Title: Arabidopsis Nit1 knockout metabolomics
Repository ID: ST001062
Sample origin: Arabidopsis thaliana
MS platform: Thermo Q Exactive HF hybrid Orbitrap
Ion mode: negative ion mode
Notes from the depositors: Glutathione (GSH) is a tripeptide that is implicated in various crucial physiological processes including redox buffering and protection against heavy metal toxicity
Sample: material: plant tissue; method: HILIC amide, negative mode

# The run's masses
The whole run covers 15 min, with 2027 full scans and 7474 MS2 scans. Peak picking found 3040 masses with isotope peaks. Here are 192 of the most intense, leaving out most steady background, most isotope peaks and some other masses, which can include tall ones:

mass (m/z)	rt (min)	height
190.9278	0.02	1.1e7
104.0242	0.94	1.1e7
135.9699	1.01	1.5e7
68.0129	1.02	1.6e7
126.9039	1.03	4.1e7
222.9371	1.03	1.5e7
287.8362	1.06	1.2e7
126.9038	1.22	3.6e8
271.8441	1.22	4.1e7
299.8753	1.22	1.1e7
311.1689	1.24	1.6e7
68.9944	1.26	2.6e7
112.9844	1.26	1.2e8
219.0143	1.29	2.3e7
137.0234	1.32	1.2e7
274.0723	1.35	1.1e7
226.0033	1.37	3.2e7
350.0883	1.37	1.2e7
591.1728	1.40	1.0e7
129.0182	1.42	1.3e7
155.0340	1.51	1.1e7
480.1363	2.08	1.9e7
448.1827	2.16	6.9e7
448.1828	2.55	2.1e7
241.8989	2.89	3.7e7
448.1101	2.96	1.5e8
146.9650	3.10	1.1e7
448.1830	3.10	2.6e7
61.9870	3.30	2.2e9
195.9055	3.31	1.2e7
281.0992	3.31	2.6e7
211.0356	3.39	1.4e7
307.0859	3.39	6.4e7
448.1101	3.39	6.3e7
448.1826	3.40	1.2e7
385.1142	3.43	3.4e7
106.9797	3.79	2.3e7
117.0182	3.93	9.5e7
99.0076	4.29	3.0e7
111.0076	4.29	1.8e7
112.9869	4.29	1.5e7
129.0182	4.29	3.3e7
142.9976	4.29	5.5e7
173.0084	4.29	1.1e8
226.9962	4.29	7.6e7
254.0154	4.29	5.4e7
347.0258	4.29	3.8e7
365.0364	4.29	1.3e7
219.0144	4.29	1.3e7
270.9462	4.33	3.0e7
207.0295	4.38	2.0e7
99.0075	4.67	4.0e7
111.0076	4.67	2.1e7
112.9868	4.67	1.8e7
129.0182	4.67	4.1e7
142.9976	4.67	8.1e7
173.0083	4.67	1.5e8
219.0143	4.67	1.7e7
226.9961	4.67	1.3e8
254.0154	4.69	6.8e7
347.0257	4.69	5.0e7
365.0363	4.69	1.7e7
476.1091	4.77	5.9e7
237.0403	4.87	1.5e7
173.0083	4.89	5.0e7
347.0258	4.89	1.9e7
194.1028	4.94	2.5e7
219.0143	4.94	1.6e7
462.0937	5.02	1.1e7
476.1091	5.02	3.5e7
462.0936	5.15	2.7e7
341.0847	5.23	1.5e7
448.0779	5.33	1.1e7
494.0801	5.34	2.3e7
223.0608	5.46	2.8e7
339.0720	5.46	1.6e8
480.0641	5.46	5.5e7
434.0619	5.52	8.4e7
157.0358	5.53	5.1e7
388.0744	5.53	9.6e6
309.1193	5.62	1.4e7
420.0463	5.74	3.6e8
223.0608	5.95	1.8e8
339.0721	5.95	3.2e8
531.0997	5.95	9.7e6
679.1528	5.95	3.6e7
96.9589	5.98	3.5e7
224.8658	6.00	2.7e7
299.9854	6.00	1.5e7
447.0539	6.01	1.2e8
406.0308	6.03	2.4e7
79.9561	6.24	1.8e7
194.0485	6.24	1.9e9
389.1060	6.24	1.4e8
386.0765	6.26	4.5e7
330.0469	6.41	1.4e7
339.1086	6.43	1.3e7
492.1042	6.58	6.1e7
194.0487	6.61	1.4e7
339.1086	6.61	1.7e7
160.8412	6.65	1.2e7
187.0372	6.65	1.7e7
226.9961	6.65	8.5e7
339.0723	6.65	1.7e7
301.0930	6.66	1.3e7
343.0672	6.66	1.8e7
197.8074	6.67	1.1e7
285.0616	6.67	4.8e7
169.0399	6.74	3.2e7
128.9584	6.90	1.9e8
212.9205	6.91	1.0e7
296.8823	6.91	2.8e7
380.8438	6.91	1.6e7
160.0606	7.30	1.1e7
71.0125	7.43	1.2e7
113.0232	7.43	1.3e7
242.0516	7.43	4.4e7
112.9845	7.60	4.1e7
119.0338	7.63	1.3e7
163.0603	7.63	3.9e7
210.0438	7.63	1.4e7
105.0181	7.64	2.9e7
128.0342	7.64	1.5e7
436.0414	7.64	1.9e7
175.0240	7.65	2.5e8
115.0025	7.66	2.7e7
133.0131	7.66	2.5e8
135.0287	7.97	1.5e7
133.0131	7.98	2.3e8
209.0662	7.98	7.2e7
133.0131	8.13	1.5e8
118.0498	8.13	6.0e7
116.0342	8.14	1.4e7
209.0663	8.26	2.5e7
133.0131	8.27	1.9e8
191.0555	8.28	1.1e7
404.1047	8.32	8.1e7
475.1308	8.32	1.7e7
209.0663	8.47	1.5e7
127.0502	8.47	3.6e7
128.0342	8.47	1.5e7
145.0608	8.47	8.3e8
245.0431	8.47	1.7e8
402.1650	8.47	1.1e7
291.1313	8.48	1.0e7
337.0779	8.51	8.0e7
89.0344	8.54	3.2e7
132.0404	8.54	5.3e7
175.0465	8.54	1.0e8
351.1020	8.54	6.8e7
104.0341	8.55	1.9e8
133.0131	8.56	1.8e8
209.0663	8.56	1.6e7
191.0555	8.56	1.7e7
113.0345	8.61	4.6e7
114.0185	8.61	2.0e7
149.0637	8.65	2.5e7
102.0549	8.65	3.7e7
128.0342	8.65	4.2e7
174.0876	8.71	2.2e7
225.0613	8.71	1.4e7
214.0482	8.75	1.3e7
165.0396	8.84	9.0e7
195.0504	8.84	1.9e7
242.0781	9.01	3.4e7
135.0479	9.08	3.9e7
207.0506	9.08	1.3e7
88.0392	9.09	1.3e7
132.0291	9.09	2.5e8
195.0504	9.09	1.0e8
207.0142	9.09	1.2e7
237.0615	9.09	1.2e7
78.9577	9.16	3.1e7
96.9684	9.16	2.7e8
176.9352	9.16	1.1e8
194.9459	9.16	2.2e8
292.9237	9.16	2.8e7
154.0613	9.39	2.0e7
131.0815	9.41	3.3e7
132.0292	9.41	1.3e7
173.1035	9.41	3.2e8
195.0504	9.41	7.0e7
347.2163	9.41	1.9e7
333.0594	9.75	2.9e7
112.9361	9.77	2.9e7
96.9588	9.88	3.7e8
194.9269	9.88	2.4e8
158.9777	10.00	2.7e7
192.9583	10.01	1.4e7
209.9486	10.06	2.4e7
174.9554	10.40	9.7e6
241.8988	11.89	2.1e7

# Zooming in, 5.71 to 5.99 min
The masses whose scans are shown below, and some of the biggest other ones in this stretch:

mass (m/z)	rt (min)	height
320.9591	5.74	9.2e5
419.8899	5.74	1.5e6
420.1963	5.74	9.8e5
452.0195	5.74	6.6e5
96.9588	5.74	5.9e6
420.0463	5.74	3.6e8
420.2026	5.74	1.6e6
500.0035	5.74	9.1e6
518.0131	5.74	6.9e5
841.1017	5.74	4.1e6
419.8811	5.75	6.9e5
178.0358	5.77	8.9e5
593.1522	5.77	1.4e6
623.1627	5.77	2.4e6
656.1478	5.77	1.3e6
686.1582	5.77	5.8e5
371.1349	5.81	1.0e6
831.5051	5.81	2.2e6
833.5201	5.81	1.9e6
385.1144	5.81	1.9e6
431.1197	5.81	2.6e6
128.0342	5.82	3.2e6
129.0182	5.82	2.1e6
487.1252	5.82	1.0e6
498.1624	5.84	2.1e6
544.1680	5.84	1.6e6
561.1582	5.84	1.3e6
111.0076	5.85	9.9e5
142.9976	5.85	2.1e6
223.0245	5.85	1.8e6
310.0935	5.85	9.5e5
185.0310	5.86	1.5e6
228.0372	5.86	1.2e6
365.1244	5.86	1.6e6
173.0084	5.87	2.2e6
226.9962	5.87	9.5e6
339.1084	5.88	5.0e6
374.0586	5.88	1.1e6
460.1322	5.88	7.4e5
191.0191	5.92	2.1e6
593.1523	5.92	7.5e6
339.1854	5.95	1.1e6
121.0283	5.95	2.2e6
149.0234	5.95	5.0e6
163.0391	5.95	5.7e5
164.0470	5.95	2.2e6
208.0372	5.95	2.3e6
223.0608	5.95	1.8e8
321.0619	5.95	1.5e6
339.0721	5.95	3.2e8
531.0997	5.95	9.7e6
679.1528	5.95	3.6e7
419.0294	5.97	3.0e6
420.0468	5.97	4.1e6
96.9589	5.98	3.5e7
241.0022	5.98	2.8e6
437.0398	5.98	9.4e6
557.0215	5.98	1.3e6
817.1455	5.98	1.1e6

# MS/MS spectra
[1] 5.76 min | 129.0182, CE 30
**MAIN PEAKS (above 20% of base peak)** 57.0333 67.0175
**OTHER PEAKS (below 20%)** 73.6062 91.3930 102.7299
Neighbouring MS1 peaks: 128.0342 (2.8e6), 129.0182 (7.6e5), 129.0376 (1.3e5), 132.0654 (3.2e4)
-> Ion formula C5H5O4-; adduct and structure open. Confidence 1.00.

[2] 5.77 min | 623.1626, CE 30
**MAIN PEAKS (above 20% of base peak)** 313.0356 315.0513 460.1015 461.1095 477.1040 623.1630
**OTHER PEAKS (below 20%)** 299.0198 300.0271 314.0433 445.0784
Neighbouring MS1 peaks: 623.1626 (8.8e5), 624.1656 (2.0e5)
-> Neutral losses: C6H10O4 to 477.1040, C6H10O5 to 461.1095. Ion C28H31O16-, likely [M-H]- of C28H32O16; structure open. Confidence 1.00.
Possible structures for C28H32O16 [M-H]- (probability):
- 24% COc1cc(-c2oc3cc(OC4OC(C)C(O)C(O)C4O)cc(O)c3c(=O)c2OC2OC(CO)C(O)C(O)C2O)ccc1O
- 76% not listed

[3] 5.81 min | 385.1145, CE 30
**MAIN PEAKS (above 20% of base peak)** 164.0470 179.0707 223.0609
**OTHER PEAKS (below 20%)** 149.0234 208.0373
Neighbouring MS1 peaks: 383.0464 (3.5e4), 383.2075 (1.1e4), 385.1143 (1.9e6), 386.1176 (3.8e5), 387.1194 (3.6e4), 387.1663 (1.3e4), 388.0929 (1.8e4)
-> Neutral losses: C6H10O5 to 223.0609. Fragment formulas: 223.0609 C11H11O5-, 179.0707 C10H11O3-. [M-H]- of C17H22O10; a weak lead is Sinapic acid O-glucoside, COc1cc(C=CC(=O)O)cc(OC)c1OC1OC(CO)C(O)C(O)C1O or something close to it. Confidence 0.53.
Possible structures for C17H22O10 [M-H]- (probability):
- 30% Sinapic acid O-glucoside, COc1cc(C=CC(=O)O)cc(OC)c1OC1OC(CO)C(O)C(O)C1O
- 16% Sinapoylhexoside, COc1cc(C=CC(=O)OC2OC(CO)C(O)C(O)C2O)cc(OC)c1O
- 54% not listed

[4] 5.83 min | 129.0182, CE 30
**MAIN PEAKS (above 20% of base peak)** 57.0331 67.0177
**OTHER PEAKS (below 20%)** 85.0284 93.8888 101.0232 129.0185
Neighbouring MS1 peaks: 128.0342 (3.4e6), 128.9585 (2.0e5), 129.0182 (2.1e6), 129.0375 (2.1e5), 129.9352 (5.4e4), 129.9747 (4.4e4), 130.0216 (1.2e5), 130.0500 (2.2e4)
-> Ion formula C5H5O4-; adduct and structure open. Confidence 1.00.

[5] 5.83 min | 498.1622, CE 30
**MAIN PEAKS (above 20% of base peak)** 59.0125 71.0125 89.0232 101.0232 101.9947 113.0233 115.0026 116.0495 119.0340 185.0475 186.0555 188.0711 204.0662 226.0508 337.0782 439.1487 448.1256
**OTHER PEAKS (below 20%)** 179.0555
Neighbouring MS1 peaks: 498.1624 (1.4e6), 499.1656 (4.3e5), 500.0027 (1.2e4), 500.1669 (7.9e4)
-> Ion C22H28NO12-, likely [M-H]- of C22H29NO12; structure open. Confidence 0.84.
Possible structures for C22H29NO12 [M-H]- (probability):
- 14% COn1cc(CC2(O)C(=O)OC(C(CO)OC3OC(CO)C(O)C(O)C3O)C2O)c2ccccc21
- 4% O=C1OC(C(OC2OC(CO)C(O)C(O)C2O)C(O)CO)C(O)C1(O)Cc1c[nH]c2ccccc12 (in silico)
- 82% not listed

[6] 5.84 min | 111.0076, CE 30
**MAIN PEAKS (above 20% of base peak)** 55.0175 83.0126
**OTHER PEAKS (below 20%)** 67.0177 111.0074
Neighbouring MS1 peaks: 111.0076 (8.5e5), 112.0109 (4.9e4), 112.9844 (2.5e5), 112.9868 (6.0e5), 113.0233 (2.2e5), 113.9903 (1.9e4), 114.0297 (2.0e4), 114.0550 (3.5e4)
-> Neutral losses: CO to 83.0126. Ion C5H3O3-, likely [M-H]- of C5H4O3; structure open. This scan alone may not settle the call. Confidence 0.78.

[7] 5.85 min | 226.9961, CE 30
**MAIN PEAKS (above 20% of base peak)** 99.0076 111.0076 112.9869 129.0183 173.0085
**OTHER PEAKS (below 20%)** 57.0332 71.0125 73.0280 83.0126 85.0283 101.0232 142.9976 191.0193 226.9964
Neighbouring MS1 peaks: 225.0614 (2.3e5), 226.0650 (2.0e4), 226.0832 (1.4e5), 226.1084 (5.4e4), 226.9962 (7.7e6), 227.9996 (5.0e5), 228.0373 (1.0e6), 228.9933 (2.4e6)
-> Fragment formulas: 112.9869 C4HO4-, 99.0076 C4H3O3-. Ion C6H8ClO7-, likely [M-H]- of C6H9ClO7; structure open. Confidence 0.81.
Possible structures (probability):
- 8% O=C1OC(C(O)CO)C2(O)OC12O as [M+Cl]-
- 7% 5-[(1S)-1,2-dihydroxyethyl]-4-hydroperoxyoxolane-2,3-dione, O=C1OC(C(O)CO)C(OO)C1=O as [M+Cl]-
- 6% 5-[(1S)-1,2-dihydroxyethyl]-3,3-dihydroxyoxolane-2,4-dione, O=C1OC(C(O)CO)C(=O)C1(O)O as [M+Cl]-
- 4% O=C(O)C(O)C(O)C(Cl)C(O)C(=O)O as [M-H]- (in silico)
- 75% not listed

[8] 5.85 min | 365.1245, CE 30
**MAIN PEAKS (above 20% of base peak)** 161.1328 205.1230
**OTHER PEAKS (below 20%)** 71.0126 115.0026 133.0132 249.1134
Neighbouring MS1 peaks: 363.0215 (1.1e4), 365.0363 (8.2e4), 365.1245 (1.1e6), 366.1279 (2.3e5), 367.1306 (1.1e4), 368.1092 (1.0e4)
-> Assigned product ions: 249.1134 C14H17O4-, 205.1230 C13H17O2-, 161.1328 C12H17-. Ion C18H21O8-, likely [M-H]- of C18H22O8; structure open. Confidence 0.87.

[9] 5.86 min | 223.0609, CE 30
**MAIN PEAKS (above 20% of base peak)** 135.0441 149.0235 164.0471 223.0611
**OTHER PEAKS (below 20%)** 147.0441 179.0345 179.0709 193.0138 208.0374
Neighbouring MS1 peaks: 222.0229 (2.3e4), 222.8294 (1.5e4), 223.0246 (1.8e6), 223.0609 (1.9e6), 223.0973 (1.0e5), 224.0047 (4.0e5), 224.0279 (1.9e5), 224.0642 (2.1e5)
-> Formula C11H12O5, ion [M-H]-. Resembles Sinapic acid (COc1cc(C=CC(=O)O)cc(OC)c1O) but not peak for peak; possibly an isomer.

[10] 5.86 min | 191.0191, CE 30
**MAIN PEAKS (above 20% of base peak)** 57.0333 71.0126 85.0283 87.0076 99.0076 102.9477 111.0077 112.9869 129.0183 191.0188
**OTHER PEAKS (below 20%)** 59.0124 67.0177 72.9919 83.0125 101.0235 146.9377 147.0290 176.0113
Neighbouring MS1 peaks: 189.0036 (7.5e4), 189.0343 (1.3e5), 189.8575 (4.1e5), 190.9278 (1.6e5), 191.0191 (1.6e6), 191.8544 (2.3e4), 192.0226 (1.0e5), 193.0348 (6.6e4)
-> Peaks explained: 129.0183 C5H5O4-, 112.9869 C4HO4-, 111.0077 C5H3O3-, 99.0076 C4H3O3-, 85.0283 C4H5O2-, 57.0333 C3H5O-. Ion formula C6H7O7-; adduct and structure open. Confidence 0.96.

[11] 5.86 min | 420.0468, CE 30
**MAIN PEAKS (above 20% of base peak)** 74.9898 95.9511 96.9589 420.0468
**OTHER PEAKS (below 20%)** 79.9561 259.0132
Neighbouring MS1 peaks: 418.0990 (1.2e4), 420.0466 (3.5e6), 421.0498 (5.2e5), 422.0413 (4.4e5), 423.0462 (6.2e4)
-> 4-Methylthiobutyl glucosinolate, C12H23NO9S3, [M-H]-, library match (level 2). SMILES C(CCSC)CC(=NOS(=O)(=O)O)SC1OC(CO)C(O)C(O)C1O

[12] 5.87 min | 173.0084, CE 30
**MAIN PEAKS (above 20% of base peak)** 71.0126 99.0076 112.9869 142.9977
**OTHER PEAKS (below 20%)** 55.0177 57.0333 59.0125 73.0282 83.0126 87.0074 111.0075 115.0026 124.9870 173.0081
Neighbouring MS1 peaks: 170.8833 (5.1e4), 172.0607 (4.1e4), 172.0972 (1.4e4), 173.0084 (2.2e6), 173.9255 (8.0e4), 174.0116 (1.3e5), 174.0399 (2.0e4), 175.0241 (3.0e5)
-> [M-H]- of Dehydroascorbic acid (C6H6O6); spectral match. O=C1OC(C(O)CO)C(=O)C1=O Stereochemistry is not determined.

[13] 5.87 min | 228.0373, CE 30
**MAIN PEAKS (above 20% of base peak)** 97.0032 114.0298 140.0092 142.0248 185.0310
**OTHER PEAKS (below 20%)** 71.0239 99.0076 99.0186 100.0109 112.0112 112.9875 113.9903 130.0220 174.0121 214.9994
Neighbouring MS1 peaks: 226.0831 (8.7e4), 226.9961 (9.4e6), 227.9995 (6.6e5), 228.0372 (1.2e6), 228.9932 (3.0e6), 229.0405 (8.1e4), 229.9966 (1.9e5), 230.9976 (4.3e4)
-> Neutral losses: HNCO to 185.0310. Ion formula probably C6H6N5O5-. Confidence 0.71.

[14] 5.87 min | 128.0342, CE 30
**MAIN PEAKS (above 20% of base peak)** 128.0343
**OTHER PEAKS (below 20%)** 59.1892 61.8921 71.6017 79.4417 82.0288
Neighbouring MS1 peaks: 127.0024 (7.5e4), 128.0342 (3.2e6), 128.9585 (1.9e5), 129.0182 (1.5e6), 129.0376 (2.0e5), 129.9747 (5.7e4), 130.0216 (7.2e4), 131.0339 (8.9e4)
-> Neutral losses: CH2O2 to 82.0288. Ion formula probably C5H6NO3-. This scan alone may not settle the call.

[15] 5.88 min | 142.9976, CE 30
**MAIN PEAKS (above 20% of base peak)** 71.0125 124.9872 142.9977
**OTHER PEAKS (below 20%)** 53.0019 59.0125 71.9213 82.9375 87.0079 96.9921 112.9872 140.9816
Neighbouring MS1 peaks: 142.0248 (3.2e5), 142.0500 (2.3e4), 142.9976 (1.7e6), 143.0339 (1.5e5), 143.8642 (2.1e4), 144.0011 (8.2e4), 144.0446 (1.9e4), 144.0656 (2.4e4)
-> Assigned product ions: 112.9872 C4HO4-, 71.0125 C3H3O2-. Ion formula C5H3O5-; adduct and structure open. Confidence 1.00.

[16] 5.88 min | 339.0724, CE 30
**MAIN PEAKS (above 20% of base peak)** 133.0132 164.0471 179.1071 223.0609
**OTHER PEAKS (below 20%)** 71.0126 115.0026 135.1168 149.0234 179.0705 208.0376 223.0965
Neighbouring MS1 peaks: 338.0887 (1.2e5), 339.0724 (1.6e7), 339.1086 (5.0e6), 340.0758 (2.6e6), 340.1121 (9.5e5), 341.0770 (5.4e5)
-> Level 3: C15H16O9 | [M-H]- | Sinapoyl malate or isomer | O(C)c1cc(C=CC(=O)OC(CC(=O)O)C(=O)O)cc(OC)c1O

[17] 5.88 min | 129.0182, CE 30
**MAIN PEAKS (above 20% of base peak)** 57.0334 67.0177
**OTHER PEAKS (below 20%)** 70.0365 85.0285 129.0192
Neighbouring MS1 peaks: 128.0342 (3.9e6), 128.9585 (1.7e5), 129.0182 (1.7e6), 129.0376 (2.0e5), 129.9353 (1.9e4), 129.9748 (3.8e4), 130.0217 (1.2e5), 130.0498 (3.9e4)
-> Ion formula C5H5O4-; adduct and structure open. Confidence 1.00.

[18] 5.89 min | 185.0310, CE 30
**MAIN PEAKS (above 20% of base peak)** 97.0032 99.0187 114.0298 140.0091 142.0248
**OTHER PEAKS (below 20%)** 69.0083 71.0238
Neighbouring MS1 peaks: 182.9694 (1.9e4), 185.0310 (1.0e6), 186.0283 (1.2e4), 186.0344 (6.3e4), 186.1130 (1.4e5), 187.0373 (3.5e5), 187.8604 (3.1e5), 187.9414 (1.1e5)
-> Fragment formulas: 142.0248 C4H4N3O3-, 114.0298 C3H4N3O2-, 97.0032 C3HN2O2-. Ion formula probably C5H5N4O4-. Confidence 0.80.

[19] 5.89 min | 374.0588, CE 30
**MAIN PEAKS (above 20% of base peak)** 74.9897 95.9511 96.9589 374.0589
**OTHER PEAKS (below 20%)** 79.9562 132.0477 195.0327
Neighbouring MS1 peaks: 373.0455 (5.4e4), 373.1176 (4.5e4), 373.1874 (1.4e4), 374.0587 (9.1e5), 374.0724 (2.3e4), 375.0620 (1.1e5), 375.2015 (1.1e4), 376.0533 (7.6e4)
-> Ion C11H20NO9S2-, likely [M-H]- of C11H21NO9S2; structure open. Confidence 1.00. Likely class: Organooxygen compounds.
Possible structures for C11H21NO9S2 [M-H]- (probability):
- 13% CCC(C)C(=NOS(=O)(=O)O)SC1OC(CO)C(O)C(O)C1O
- 11% Butyl glucosinolate, CCCCC(=NOS(=O)(=O)O)SC1OC(CO)C(O)C(O)C1O
- 3% 2-Methylpropyl glucosinolate, CC(C)CC(=NOS(=O)(=O)O)SC1OC(CO)C(O)C(O)C1O
- 73% not listed

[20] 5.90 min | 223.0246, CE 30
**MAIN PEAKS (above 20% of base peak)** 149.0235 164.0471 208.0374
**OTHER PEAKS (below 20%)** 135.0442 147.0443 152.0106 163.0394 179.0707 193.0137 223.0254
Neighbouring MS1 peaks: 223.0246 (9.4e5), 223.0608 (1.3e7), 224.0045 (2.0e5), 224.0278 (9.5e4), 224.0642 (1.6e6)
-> Neutral losses: C2H2O3 to 149.0235. Fragment formulas: 193.0137 C9H5O5-, 149.0235 C8H5O3-, 135.0442 C8H7O2-. Ion C10H7O6-, likely [M-H]- of C10H8O6; structure open. Some main peaks are unassigned, so the spectrum may be mixed. The spectrum may be mixed.

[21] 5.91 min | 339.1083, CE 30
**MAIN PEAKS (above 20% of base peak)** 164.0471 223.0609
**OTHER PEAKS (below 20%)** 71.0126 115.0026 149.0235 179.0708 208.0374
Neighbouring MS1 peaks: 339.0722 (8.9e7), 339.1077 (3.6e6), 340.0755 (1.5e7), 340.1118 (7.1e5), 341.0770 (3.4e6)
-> Ion formula probably C16H19O8-. Confidence 0.65. The spectrum may be mixed.

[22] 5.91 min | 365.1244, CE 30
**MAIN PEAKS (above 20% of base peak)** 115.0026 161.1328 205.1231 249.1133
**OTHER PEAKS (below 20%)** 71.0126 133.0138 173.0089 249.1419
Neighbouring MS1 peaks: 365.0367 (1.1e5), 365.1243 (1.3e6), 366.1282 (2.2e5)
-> Ion formula C18H21O8-; adduct and structure open. Confidence 0.91.

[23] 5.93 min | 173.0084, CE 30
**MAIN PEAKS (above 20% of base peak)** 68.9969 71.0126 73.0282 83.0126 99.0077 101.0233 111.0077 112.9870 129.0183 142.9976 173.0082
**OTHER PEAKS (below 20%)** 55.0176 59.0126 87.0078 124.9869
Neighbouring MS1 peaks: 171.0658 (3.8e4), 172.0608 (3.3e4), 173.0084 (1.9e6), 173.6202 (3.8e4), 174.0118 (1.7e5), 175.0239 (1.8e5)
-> Peaks explained: 142.9976 C5H3O5-, 129.0183 C5H5O4-, 111.0077 C5H3O3-, 83.0126 C4H3O2-. Ion formula C6H5O6-; adduct and structure open. Confidence 1.00.

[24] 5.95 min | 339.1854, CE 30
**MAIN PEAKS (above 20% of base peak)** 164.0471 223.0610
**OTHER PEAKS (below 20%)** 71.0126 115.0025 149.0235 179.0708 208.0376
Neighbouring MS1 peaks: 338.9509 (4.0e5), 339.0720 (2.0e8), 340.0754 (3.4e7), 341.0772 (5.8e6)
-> Fragments with one fitting formula: 115.0025 C4H3O4-, 71.0126 C3H3O2-. Formula candidates: C15H31O6S- 0.35. The spectrum may be mixed.

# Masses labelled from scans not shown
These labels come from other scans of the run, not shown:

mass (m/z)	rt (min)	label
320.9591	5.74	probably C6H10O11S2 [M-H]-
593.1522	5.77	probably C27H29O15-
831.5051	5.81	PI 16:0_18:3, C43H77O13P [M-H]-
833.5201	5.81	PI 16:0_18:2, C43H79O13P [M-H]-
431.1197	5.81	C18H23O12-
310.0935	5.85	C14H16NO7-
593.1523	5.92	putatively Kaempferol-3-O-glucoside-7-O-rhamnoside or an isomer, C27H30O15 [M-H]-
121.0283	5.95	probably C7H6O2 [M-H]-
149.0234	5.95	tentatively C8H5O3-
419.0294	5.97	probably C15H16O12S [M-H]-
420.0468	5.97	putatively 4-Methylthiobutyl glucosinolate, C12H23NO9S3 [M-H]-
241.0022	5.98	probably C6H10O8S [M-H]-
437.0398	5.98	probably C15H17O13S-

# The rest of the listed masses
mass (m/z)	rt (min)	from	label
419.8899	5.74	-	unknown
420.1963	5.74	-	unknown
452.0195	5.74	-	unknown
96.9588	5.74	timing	probably an in-source fragment of the molecule that gives 420.0463 (putatively 4-Methylthiobutyl glucosinolate)
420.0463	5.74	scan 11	putatively 4-Methylthiobutyl glucosinolate, C12H23NO9S3 [M-H]-
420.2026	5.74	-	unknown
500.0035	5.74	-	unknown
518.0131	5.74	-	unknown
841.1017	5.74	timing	probably [2M-H]- of the molecule that gives 420.0463 (putatively 4-Methylthiobutyl glucosinolate)
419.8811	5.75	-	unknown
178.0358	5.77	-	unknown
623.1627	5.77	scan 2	probably C28H32O16 [M-H]-
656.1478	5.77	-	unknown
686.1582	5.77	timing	probably [M+NO3]- of the molecule that gives 623.1627 (C28H32O16)
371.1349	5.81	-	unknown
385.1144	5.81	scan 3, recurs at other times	tentatively Sinapic acid O-glucoside or an isomer, C17H22O10 [M-H]- (perhaps background, or a peak's tail)
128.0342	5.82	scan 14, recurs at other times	tentatively C5H6NO3- (perhaps background, or a peak's tail)
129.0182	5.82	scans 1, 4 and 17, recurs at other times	C5H5O4- (perhaps background, or a peak's tail)
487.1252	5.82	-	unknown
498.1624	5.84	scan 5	probably C22H29NO12 [M-H]-
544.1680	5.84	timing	probably [M+HCOO]- of the molecule that gives 498.1624 (C22H29NO12)
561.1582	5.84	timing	probably [M+NO3]- of the molecule that gives 498.1624 (C22H29NO12)
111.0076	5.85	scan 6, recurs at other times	probably C5H4O3 [M-H]- (perhaps background, or a peak's tail)
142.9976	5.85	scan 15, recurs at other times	C5H3O5- (perhaps background, or a peak's tail)
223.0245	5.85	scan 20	probably C10H8O6 [M-H]- (the spectrum may be mixed)
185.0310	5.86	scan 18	tentatively C5H5N4O4-
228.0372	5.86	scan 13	tentatively C6H6N5O5-
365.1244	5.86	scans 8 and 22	probably C18H22O8 [M-H]-
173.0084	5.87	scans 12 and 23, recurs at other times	putatively Dehydroascorbic acid, C6H6O6 [M-H]- (perhaps background, or a peak's tail)
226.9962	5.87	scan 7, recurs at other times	probably C6H9ClO7 [M-H]- (perhaps background, or a peak's tail)
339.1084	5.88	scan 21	tentatively C16H19O8- (the spectrum may be mixed)
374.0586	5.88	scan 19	probably C11H21NO9S2 [M-H]-
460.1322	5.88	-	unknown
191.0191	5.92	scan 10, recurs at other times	C6H7O7- (perhaps background, or a peak's tail)
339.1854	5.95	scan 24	unknown
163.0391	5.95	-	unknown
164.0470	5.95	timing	probably an in-source fragment of the molecule that gives 339.0721 (tentatively Sinapoyl malate or an isomer)
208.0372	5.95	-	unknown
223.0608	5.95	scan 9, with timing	tentatively Sinapic acid or an isomer, C11H12O5 [M-H]-, though it may just be an in-source fragment of the molecule that gives 339.0721 (tentatively Sinapoyl malate or an isomer)
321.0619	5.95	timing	probably [M-H-H2O]- of the molecule that gives 339.0721 (tentatively Sinapoyl malate or an isomer)
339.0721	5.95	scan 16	tentatively Sinapoyl malate or an isomer, C15H16O9 [M-H]-
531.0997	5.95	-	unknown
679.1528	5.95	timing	probably [2M-H]- of the molecule that gives 339.0721 (tentatively Sinapoyl malate or an isomer)
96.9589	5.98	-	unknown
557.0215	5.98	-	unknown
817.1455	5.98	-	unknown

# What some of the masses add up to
- At 5.74 min, 3 masses probably come from one molecule, putatively 4-Methylthiobutyl glucosinolate (C12H23NO9S3): 420.0463 [M-H]-, 841.1017 [2M-H]- and 96.9588 fragment.
- At 5.77 min, 2 masses probably come from one molecule, C28H32O16: 623.1627 [M-H]- and 686.1582 [M+NO3]-.
- At 5.84 min, 3 masses probably come from one molecule, C22H29NO12: 498.1624 [M-H]-, 544.1680 [M+HCOO]- and 561.1582 [M+NO3]-.
- At 5.95 min, 4 masses probably come from one molecule, tentatively Sinapoyl malate or an isomer (C15H16O9): 339.0721 [M-H]-, 321.0619 [M-H-H2O]-, 679.1528 [2M-H]- and 164.0470 fragment.